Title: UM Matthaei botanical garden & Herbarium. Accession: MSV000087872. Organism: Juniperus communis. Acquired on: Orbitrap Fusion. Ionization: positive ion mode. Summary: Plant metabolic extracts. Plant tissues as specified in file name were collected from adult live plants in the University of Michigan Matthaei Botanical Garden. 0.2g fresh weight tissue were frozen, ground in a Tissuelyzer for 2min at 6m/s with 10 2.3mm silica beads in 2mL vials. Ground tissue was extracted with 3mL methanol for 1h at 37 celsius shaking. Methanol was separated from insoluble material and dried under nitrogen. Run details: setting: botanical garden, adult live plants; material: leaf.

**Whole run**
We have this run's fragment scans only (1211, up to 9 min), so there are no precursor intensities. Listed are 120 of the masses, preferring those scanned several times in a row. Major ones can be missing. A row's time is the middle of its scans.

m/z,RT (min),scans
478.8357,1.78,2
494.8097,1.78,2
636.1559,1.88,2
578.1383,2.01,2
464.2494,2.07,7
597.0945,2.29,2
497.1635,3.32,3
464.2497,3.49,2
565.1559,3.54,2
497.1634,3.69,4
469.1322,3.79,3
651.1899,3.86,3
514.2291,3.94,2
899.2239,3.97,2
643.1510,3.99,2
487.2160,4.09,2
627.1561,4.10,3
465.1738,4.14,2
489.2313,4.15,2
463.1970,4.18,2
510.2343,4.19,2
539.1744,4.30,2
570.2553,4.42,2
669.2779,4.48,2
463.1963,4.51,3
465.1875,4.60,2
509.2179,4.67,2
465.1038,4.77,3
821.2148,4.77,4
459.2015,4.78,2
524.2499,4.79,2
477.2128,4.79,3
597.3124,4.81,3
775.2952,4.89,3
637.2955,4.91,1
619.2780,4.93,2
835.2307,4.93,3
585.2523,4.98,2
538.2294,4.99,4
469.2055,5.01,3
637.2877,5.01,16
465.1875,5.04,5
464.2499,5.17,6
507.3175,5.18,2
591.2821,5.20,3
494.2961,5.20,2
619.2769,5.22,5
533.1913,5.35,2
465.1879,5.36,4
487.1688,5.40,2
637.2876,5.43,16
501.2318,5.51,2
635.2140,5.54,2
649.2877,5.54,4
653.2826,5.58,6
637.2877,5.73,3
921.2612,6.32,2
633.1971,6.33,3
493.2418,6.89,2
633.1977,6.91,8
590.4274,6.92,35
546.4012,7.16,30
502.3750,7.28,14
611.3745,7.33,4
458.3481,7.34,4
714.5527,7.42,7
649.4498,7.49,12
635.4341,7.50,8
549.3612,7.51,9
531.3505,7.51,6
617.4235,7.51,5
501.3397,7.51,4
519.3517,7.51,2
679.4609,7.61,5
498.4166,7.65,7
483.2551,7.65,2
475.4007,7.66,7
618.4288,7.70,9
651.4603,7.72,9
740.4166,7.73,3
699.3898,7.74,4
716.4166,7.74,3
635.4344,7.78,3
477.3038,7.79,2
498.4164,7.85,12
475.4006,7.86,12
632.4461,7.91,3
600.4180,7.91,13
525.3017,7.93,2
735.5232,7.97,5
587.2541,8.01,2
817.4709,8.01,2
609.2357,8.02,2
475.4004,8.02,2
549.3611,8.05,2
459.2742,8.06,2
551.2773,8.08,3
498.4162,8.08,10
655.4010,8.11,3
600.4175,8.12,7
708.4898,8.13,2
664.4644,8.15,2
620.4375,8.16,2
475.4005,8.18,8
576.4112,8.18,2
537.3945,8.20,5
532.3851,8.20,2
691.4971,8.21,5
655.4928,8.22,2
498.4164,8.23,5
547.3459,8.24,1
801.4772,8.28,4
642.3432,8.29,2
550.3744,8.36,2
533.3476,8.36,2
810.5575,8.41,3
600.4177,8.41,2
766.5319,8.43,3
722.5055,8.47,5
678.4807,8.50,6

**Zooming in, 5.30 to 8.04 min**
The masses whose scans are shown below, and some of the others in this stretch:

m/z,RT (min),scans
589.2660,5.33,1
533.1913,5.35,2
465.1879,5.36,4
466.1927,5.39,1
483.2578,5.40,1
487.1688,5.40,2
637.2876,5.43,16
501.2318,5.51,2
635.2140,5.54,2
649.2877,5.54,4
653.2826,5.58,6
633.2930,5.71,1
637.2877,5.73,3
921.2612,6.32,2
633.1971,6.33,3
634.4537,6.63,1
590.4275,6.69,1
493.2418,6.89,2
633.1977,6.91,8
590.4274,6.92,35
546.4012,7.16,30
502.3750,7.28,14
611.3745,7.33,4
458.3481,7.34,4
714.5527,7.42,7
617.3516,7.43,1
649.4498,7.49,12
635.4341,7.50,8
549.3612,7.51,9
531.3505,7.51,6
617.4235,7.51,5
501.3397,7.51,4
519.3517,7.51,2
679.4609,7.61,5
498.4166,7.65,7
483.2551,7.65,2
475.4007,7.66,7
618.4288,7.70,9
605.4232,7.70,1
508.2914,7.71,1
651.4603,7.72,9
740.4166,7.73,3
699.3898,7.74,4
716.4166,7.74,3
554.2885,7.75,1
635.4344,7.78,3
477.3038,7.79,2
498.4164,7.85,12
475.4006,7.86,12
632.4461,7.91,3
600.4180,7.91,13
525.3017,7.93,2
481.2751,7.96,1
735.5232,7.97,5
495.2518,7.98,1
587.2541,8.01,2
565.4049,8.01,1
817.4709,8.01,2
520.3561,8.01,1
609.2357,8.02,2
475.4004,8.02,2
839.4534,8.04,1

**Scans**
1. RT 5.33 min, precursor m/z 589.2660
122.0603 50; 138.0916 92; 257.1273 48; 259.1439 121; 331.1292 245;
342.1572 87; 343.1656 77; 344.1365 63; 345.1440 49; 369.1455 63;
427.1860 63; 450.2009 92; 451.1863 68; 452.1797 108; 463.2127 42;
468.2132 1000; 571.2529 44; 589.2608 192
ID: Ion C32H37N4O7+, likely [M+H]+ of C32H36N4O7; structure open. Estimated probability 0.97. Likely class: Tetrapyrroles and derivatives.
Peak assignments:
589.2608: C32H37N4O7+ precursor
571.2529: C32H35N4O6+
468.2132: C25H30N3O6+
452.1797: C24H26N3O6+
451.1863: C25H27N2O6+
450.2009: C25H28N3O5+
427.1860: C23H27N2O6+
369.1455: C20H21N2O5+
345.1440: C18H21N2O5+
343.1656: C19H23N2O4+
331.1292: C17H19N2O5+
259.1439: C15H19N2O2+
257.1273: C15H17N2O2+
138.0916: C8H12NO+
122.0603: C7H8NO+

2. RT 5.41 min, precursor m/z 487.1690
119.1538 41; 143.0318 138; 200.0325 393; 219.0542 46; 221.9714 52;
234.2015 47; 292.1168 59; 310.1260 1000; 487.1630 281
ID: Ion C22H28N2NaO9+, likely [M+Na]+ of C22H28N2O9; structure open. A better scan would help confirm this. Estimated probability 0.80.
Peak assignments:
310.1260: C13H21NNaO6+
219.0542: C12H8N2NaO+
200.0325: C9H7NNaO3+
143.0318: C4H8NaO4+

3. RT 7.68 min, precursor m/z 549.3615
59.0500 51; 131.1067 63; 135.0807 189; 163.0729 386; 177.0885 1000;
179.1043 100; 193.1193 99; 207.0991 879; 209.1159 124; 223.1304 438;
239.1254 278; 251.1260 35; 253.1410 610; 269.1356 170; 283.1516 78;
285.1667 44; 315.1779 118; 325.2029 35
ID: Small ions: 135.0807 C9H11O+, 59.0500 C3H7O+. No confident formula. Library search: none.

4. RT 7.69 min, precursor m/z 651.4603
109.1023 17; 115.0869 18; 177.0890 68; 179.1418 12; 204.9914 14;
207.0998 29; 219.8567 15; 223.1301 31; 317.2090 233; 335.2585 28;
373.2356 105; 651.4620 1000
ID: Best ion formula, uncertain: C39H64NaO6+.
Peak assignments:
651.4620: C39H64NaO6+ precursor
373.2356: C21H34NaO4+
335.2585: C21H35O3+
317.2090: C18H30NaO3+
223.1301: C11H20NaO3+
207.0998: C10H16NaO3+
179.1418: C10H20NaO+
177.0890: C9H14NaO2+

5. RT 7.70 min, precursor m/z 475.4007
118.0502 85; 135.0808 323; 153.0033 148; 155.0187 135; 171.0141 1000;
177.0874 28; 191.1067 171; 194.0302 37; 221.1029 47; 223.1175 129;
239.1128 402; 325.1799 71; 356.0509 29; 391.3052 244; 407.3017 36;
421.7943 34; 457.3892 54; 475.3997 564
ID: Small ions: 135.0808 C9H11O+, 118.0502 C4H8NO3+. No confident formula. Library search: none.

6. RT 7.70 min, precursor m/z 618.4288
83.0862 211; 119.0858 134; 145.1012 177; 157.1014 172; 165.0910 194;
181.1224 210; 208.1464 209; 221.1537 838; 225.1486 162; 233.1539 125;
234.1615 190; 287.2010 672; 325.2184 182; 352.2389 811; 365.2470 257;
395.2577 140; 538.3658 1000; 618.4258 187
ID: Small ions: 157.1014 C12H13+, 145.1012 C11H13+, 119.0858 C9H11+, 83.0862 C6H11+. Candidate ion formulas, none certain: C36H61NO5P+ 0.19. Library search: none.

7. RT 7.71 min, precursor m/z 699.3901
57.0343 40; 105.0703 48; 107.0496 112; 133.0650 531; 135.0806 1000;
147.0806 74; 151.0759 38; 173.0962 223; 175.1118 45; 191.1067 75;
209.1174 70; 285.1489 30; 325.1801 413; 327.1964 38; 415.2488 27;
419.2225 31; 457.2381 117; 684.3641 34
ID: Tentatively CCCCOCC(O)COc1ccc(C(C)(C)c2ccc(OCC(O)COc3ccc(C(C)(C)c4ccc(OCC5CO5)cc4)cc3)cc2)cc1 or a related isomer (C43H54O8, [M+H]+). Estimated probability 0.52. Likely class: Benzene and substituted derivatives.
Peak assignments:
457.2381: C30H33O4+
325.1801: C21H25O3+
209.1174: C12H17O3+
191.1067: C12H15O2+
175.1118: C12H15O+
173.0962: C12H13O+
147.0806: C10H11O+
135.0806: C9H11O+
133.0650: C9H9O+
107.0496: C7H7O+
105.0703: C8H9+
57.0343: C3H5O+
Structure candidates for C43H54O8 [M+H]+, most likely first:
0.40 CCCCOCC(O)COc1ccc(C(C)(C)c2ccc(OCC(O)COc3ccc(C(C)(C)c4ccc(OCC5CO5)cc4)cc3)cc2)cc1
0.12 CC(C)COCC(O)COc1ccc(C(C)(C)c2ccc(OCC(O)COc3ccc(C(C)(C)c4ccc(OCC5CO5)cc4)cc3)cc2)cc1
0.48 not listed

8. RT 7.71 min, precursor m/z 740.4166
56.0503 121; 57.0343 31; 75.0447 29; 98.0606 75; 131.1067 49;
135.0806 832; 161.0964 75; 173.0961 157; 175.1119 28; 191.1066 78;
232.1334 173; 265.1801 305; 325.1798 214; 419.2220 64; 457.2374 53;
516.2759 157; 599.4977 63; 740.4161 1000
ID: Best ion formula, uncertain: C45H58NO8+. Estimated probability 0.59.
Peak assignments:
740.4161: C45H58NO8+ precursor
516.2759: C32H38NO5+
457.2374: C30H33O4+
419.2220: C27H31O4+
325.1798: C21H25O3+
265.1801: C16H25O3+
232.1334: C14H18NO2+
191.1066: C12H15O2+
173.0961: C12H13O+
161.0964: C11H13O+
135.0806: C9H11O+
131.1067: C7H15O2+
98.0606: C5H8NO+
56.0503: C3H6N+

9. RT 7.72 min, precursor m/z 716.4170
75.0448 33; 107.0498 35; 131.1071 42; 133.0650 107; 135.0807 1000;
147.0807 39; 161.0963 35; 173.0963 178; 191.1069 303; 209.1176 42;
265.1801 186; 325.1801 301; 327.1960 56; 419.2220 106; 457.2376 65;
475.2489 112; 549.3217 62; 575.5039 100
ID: Elutes with scan 7, and the two masses fit one molecule, C43H54O8, as [M+H]+ there and [M+NH4]+ here. Tentatively CCCCOCC(O)COc1ccc(C(C)(C)c2ccc(OCC(O)COc3ccc(C(C)(C)c4ccc(OCC5CO5)cc4)cc3)cc2)cc1 or a related isomer (C43H54O8, [M+NH4]+). Estimated probability 0.51. Likely class: Benzene and substituted derivatives.
Peak assignments:
549.3217: C34H45O6+
475.2489: C30H35O5+
457.2376: C30H33O4+
419.2220: C27H31O4+
327.1960: C21H27O3+
325.1801: C21H25O3+
265.1801: C16H25O3+
209.1176: C12H17O3+
191.1069: C12H15O2+
173.0963: C12H13O+
135.0807: C9H11O+
133.0650: C9H9O+
131.1071: C7H15O2+
Structure candidates for C43H54O8 [M+NH4]+, most likely first:
0.37 CCCCOCC(O)COc1ccc(C(C)(C)c2ccc(OCC(O)COc3ccc(C(C)(C)c4ccc(OCC5CO5)cc4)cc3)cc2)cc1
0.15 CC(C)COCC(O)COc1ccc(C(C)(C)c2ccc(OCC(O)COc3ccc(C(C)(C)c4ccc(OCC5CO5)cc4)cc3)cc2)cc1
0.48 not listed

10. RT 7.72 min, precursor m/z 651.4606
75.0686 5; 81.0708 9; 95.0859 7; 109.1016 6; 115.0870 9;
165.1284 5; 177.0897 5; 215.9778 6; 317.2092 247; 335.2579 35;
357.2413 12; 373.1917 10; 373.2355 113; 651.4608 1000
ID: Best ion formula, uncertain: C39H64NaO6+.
Peak assignments:
651.4608: C39H64NaO6+ precursor
373.2355: C21H34NaO4+
335.2579: C21H35O3+
317.2092: C18H30NaO3+

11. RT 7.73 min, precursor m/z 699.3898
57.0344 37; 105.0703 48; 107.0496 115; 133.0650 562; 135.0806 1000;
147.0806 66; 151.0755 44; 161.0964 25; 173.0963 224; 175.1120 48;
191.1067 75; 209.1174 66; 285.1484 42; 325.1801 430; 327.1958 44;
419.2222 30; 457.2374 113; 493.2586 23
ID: Tentatively CCCCOCC(O)COc1ccc(C(C)(C)c2ccc(OCC(O)COc3ccc(C(C)(C)c4ccc(OCC5CO5)cc4)cc3)cc2)cc1 or a related isomer (C43H54O8, [M+H]+). Estimated probability 0.52. Likely class: Benzene and substituted derivatives.
Peak assignments:
457.2374: C30H33O4+
327.1958: C21H27O3+
325.1801: C21H25O3+
285.1484: C18H21O3+
209.1174: C12H17O3+
191.1067: C12H15O2+
175.1120: C12H15O+
173.0963: C12H13O+
151.0755: C9H11O2+
147.0806: C10H11O+
135.0806: C9H11O+
133.0650: C9H9O+
107.0496: C7H7O+
105.0703: C8H9+
Structure candidates for C43H54O8 [M+H]+, most likely first:
0.40 CCCCOCC(O)COc1ccc(C(C)(C)c2ccc(OCC(O)COc3ccc(C(C)(C)c4ccc(OCC5CO5)cc4)cc3)cc2)cc1
0.12 CC(C)COCC(O)COc1ccc(C(C)(C)c2ccc(OCC(O)COc3ccc(C(C)(C)c4ccc(OCC5CO5)cc4)cc3)cc2)cc1
0.48 not listed

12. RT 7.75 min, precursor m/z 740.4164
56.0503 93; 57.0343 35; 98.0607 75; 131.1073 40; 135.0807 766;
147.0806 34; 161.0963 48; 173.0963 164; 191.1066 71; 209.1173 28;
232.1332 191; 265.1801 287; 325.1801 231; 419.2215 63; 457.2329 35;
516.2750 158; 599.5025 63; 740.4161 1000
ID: Best ion formula, uncertain: C45H58NO8+. Estimated probability 0.59.
Peak assignments:
740.4161: C45H58NO8+ precursor
516.2750: C32H38NO5+
419.2215: C27H31O4+
325.1801: C21H25O3+
265.1801: C16H25O3+
232.1332: C14H18NO2+
191.1066: C12H15O2+
173.0963: C12H13O+
161.0963: C11H13O+
147.0806: C10H11O+
135.0807: C9H11O+
131.1073: C7H15O2+
98.0607: C5H8NO+
57.0343: C3H5O+
56.0503: C3H6N+

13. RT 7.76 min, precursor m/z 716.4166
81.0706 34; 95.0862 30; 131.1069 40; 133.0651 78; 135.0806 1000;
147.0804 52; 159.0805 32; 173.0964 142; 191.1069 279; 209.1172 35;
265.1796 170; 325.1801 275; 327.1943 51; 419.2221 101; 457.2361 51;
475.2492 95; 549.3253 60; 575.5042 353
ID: Elutes with scan 7, and the two masses fit one molecule, C43H54O8, as [M+H]+ there and [M+NH4]+ here. Tentatively CCCCOCC(O)COc1ccc(C(C)(C)c2ccc(OCC(O)COc3ccc(C(C)(C)c4ccc(OCC5CO5)cc4)cc3)cc2)cc1 or a related isomer (C43H54O8, [M+NH4]+). Estimated probability 0.51.
Peak assignments:
475.2492: C30H35O5+
457.2361: C30H33O4+
419.2221: C27H31O4+
327.1943: C21H27O3+
325.1801: C21H25O3+
265.1796: C16H25O3+
191.1069: C12H15O2+
173.0964: C12H13O+
147.0804: C10H11O+
135.0806: C9H11O+
133.0651: C9H9O+
Structure candidates for C43H54O8 [M+NH4]+, most likely first:
0.37 CCCCOCC(O)COc1ccc(C(C)(C)c2ccc(OCC(O)COc3ccc(C(C)(C)c4ccc(OCC5CO5)cc4)cc3)cc2)cc1
0.15 CC(C)COCC(O)COc1ccc(C(C)(C)c2ccc(OCC(O)COc3ccc(C(C)(C)c4ccc(OCC5CO5)cc4)cc3)cc2)cc1
0.48 not listed

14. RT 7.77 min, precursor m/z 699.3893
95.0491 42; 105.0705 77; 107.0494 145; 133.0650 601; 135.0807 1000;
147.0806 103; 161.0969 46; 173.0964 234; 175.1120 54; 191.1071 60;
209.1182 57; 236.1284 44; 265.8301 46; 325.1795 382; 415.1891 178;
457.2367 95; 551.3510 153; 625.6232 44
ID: Tentatively CCCCOCC(O)COc1ccc(C(C)(C)c2ccc(OCC(O)COc3ccc(C(C)(C)c4ccc(OCC5CO5)cc4)cc3)cc2)cc1 or a related isomer (C43H54O8, [M+H]+). Estimated probability 0.51. Likely class: Benzene and substituted derivatives.
Peak assignments:
551.3510: C38H47O3+
457.2367: C30H33O4+
415.1891: C27H27O4+
325.1795: C21H25O3+
209.1182: C12H17O3+
191.1071: C12H15O2+
175.1120: C12H15O+
173.0964: C12H13O+
161.0969: C11H13O+
147.0806: C10H11O+
135.0807: C9H11O+
133.0650: C9H9O+
107.0494: C7H7O+
105.0705: C8H9+
95.0491: C6H7O+
Structure candidates for C43H54O8 [M+H]+, most likely first:
0.40 CCCCOCC(O)COc1ccc(C(C)(C)c2ccc(OCC(O)COc3ccc(C(C)(C)c4ccc(OCC5CO5)cc4)cc3)cc2)cc1
0.12 CC(C)COCC(O)COc1ccc(C(C)(C)c2ccc(OCC(O)COc3ccc(C(C)(C)c4ccc(OCC5CO5)cc4)cc3)cc2)cc1
0.48 not listed

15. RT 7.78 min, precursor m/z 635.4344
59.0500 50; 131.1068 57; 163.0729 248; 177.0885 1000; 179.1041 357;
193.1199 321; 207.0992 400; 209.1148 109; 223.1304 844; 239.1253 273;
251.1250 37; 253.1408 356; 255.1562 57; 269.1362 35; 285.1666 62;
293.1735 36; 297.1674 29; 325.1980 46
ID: Small ions: 131.1068 C7H15O2+, 59.0500 C3H7O+. No confident formula. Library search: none.

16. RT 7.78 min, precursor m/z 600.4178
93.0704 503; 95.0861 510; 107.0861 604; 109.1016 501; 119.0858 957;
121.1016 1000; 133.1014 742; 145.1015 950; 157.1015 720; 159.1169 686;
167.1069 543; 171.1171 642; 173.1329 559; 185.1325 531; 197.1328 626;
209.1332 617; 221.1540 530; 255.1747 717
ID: Small ions: 173.1329 C13H17+, 171.1171 C13H15+, 159.1169 C12H15+, 157.1015 C12H13+, 145.1015 C11H13+, 133.1014 C10H13+, 121.1016 C9H13+, 119.0858 C9H11+, 109.1016 C8H13+, 107.0861 C8H11+, 95.0861 C7H11+, 93.0704 C7H9+. Candidate ion formulas, none certain: C36H59NO4P+ 0.23. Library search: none.

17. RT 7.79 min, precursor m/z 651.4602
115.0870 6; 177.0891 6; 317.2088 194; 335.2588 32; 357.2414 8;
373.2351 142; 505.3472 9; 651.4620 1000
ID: Ion C39H64NaO6+, likely [M+Na]+ of C39H64O6; structure open. Estimated probability 0.95.
Peak assignments:
651.4620: C39H64NaO6+ precursor
373.2351: C21H34NaO4+
335.2588: C21H35O3+
317.2088: C18H30NaO3+

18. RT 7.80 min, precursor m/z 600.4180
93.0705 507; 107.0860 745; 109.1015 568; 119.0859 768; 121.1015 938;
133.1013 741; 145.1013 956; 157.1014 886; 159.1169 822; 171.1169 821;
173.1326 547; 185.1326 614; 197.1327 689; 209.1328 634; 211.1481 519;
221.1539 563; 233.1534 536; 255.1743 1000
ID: Small ions: 173.1326 C13H17+, 171.1169 C13H15+, 159.1169 C12H15+, 157.1014 C12H13+, 145.1013 C11H13+, 133.1013 C10H13+, 121.1015 C9H13+, 119.0859 C9H11+, 109.1015 C8H13+, 107.0860 C8H11+, 93.0705 C7H9+. Candidate ion formulas, none certain: C36H59NO4P+ 0.21. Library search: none.

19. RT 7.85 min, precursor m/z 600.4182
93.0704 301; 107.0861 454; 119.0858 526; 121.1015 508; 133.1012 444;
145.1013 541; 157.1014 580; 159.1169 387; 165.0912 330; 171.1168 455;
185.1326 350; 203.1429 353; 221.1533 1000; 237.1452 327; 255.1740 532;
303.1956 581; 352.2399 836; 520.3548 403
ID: Small ions: 171.1168 C13H15+, 159.1169 C12H15+, 157.1014 C12H13+, 145.1013 C11H13+, 133.1012 C10H13+, 121.1015 C9H13+, 119.0858 C9H11+, 107.0861 C8H11+, 93.0704 C7H9+. Candidate ion formulas, none certain: C36H59NO4P+ 0.19. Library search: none.

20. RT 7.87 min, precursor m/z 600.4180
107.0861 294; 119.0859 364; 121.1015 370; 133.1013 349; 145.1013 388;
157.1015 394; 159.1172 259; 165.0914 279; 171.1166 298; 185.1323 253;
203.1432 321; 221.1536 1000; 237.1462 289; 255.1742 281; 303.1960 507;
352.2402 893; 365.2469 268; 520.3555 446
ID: Small ions: 171.1166 C13H15+, 159.1172 C12H15+, 157.1015 C12H13+, 145.1013 C11H13+, 133.1013 C10H13+, 121.1015 C9H13+, 119.0859 C9H11+, 107.0861 C8H11+. No confident formula. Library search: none.

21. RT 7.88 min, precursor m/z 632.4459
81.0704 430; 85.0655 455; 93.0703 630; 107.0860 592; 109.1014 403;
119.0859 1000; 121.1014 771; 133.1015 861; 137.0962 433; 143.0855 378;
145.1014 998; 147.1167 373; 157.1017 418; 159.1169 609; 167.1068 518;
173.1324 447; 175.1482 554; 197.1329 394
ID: Small ions: 173.1324 C13H17+, 159.1169 C12H15+, 157.1017 C12H13+, 147.1167 C11H15+, 145.1014 C11H13+, 143.0855 C11H11+, 137.0962 C9H13O+, 133.1015 C10H13+, 121.1014 C9H13+, 119.0859 C9H11+, 109.1014 C8H13+, 107.0860 C8H11+, 93.0703 C7H9+, 85.0655 C5H9O+, 81.0704 C6H9+. Candidate ion formulas, none certain: C44H58NO2+ 0.30. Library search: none.

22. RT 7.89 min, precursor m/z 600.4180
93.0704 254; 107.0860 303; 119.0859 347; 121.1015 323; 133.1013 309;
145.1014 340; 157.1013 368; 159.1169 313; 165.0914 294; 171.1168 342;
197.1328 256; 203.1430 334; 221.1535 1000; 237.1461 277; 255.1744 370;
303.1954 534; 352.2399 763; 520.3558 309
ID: Small ions: 171.1168 C13H15+, 159.1169 C12H15+, 157.1013 C12H13+, 145.1014 C11H13+, 133.1013 C10H13+, 121.1015 C9H13+, 119.0859 C9H11+, 107.0860 C8H11+, 93.0704 C7H9+. Candidate ion formulas, none certain: C36H59NO4P+ 0.19. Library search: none.

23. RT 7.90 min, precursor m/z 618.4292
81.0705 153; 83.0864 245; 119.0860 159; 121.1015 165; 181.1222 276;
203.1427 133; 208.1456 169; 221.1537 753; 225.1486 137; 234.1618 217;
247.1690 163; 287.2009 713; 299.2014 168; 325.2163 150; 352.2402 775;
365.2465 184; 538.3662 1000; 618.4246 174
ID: Small ions: 121.1015 C9H13+, 119.0860 C9H11+, 83.0864 C6H11+, 81.0705 C6H9+. Candidate ion formulas, none certain: C43H56NO2+ 0.12; C36H61NO5P+ 0.12. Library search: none.

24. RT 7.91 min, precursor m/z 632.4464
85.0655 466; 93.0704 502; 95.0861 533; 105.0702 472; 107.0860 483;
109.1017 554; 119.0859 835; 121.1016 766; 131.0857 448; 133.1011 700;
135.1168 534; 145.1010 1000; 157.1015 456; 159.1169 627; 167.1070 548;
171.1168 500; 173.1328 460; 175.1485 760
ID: Small ions: 173.1328 C13H17+, 171.1168 C13H15+, 159.1169 C12H15+, 157.1015 C12H13+, 145.1010 C11H13+, 135.1168 C10H15+, 133.1011 C10H13+, 131.0857 C10H11+, 121.1016 C9H13+, 119.0859 C9H11+, 109.1017 C8H13+, 107.0860 C8H11+, 105.0702 C8H9+, 95.0861 C7H11+, 93.0704 C7H9+, 85.0655 C5H9O+. Candidate ion formulas, none certain: C44H58NO2+ 0.29. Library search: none.

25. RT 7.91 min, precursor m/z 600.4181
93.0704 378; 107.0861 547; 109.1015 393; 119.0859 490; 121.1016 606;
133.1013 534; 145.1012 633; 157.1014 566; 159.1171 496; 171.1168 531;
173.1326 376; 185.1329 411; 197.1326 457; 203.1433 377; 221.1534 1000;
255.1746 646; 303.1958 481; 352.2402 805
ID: Small ions: 173.1326 C13H17+, 171.1168 C13H15+, 159.1171 C12H15+, 157.1014 C12H13+, 145.1012 C11H13+, 133.1013 C10H13+, 121.1016 C9H13+, 119.0859 C9H11+, 109.1015 C8H13+, 107.0861 C8H11+, 93.0704 C7H9+. Candidate ion formulas, none certain: C36H59NO4P+ 0.21. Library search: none.

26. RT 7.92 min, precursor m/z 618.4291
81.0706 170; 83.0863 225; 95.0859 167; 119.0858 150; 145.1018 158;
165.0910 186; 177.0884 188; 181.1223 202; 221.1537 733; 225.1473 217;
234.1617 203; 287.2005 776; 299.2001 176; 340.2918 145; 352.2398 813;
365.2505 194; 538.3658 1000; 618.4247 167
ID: Small ions: 145.1018 C11H13+, 119.0858 C9H11+, 95.0859 C7H11+, 83.0863 C6H11+, 81.0706 C6H9+. No confident formula. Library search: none.

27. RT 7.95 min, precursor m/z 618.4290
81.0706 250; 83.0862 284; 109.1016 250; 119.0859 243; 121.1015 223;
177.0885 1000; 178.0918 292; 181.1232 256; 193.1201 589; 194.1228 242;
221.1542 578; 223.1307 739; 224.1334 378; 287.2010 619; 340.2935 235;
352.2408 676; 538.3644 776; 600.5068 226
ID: Small ions: 121.1015 C9H13+, 119.0859 C9H11+, 109.1016 C8H13+, 83.0862 C6H11+, 81.0706 C6H9+. No confident formula. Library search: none.

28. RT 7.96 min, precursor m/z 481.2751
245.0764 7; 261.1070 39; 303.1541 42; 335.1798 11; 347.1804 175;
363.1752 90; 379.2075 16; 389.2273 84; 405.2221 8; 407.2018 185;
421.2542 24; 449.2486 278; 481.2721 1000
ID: Precursor loses CH4O to 449.2486. Candidate ion formulas, none certain: C23H46O6PS+ 0.10. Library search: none.

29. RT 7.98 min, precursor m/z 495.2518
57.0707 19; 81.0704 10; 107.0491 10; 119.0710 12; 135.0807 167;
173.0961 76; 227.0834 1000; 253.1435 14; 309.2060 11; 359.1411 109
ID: Ion C27H40ClO6+, likely [M+H]+ of C27H39ClO6; structure open. Estimated probability 0.96. Likely class: Benzene and substituted derivatives.
Peak assignments:
227.0834: C12H16ClO2+
173.0961: C12H13O+
135.0807: C9H11O+
Structure candidates for C27H39ClO6 [M+H]+, most likely first:
0.22 CCCCOCCOCC(O)COc1ccc(C(C)(C)c2ccc(OCC(O)CCl)cc2)cc1 (in silico)
0.78 not listed

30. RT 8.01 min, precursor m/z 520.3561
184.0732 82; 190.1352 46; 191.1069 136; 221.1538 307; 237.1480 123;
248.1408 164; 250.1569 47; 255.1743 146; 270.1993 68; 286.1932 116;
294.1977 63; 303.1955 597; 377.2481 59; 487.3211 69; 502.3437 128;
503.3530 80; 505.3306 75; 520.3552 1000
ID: Precursor ion composition C30H51NO4P+; no structure assigned.
Peak assignments:
520.3552: C30H51NO4P+ precursor
505.3306: C29H48NO4P+•
503.3530: C30H50NO3P+•
502.3437: C30H49NO3P+
487.3211: C29H46NO3P+•
255.1743: C18H23O+
250.1569: C11H25NO3P+
248.1408: C11H23NO3P+
184.0732: C5H15NO4P+

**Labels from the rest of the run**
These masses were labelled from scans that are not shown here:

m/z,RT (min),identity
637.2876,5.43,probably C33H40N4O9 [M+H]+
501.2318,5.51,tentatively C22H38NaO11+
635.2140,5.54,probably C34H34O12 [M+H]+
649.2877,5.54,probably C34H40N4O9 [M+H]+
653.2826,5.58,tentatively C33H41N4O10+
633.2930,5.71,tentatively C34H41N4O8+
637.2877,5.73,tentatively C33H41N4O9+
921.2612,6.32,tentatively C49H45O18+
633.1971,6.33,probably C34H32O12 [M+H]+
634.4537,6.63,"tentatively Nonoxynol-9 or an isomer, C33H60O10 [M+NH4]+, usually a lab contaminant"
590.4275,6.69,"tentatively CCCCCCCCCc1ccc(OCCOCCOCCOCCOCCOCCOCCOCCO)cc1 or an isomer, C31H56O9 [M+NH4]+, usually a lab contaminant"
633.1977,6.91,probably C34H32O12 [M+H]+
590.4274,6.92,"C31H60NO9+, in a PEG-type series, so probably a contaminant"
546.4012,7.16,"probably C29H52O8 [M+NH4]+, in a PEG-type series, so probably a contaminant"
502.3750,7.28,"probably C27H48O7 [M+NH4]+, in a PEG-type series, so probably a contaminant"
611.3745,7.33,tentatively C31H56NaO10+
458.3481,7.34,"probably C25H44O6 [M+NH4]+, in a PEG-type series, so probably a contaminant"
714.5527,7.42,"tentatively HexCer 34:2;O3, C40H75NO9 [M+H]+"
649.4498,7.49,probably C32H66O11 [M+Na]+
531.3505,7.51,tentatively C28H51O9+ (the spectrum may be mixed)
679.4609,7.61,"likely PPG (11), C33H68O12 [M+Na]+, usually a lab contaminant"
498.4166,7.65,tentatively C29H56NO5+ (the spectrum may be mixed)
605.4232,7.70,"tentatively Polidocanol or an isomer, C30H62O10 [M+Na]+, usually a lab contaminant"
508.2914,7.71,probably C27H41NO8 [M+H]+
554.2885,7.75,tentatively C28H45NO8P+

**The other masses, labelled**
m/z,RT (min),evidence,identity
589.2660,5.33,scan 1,probably C32H36N4O7 [M+H]+
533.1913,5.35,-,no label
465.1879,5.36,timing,probably [M+H]+ of the molecule that gives 487.1688 (C22H28N2O9)
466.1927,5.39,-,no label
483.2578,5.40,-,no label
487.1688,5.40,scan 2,probably C22H28N2O9 [M+Na]+
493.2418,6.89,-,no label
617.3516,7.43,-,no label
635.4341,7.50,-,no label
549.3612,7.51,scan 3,no label
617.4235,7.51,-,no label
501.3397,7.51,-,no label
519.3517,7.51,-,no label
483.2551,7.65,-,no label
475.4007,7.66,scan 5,no label
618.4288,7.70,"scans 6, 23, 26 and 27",no label
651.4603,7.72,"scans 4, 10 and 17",probably C39H64O6 [M+Na]+
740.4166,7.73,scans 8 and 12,tentatively C45H58NO8+
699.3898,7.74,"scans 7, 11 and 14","tentatively CCCCOCC(O)COc1ccc(C(C)(C)c2ccc(OCC(O)COc3ccc(C(C)(C)c4ccc(OCC5CO5)cc4)cc3)cc2)cc1 or an isomer, C43H54O8 [M+H]+"
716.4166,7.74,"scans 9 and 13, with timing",probably [M+NH4]+ of the molecule that gives 699.3898 (C43H54O8)
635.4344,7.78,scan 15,no label
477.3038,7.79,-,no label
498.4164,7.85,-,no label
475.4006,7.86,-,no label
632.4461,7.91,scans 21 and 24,no label
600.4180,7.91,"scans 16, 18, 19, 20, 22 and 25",no label
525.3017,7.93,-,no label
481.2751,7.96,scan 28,no label
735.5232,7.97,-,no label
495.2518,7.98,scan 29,probably C27H39ClO6 [M+H]+
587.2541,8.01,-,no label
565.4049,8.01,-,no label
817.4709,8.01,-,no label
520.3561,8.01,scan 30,C30H51NO4P+
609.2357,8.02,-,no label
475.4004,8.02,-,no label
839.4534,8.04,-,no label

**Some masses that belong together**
- At 5.40 min, 2 masses probably come from one molecule, C22H28N2O9: 487.1688 [M+Na]+ and 465.1879 [M+H]+.
- At 7.74 min, 2 masses probably come from one molecule, tentatively CCCCOCC(O)COc1ccc(C(C)(C)c2ccc(OCC(O)COc3ccc(C(C)(C)c4ccc(OCC5CO5)cc4)cc3)cc2)cc1 or an isomer (C43H54O8): 699.3898 [M+H]+ and 716.4166 [M+NH4]+.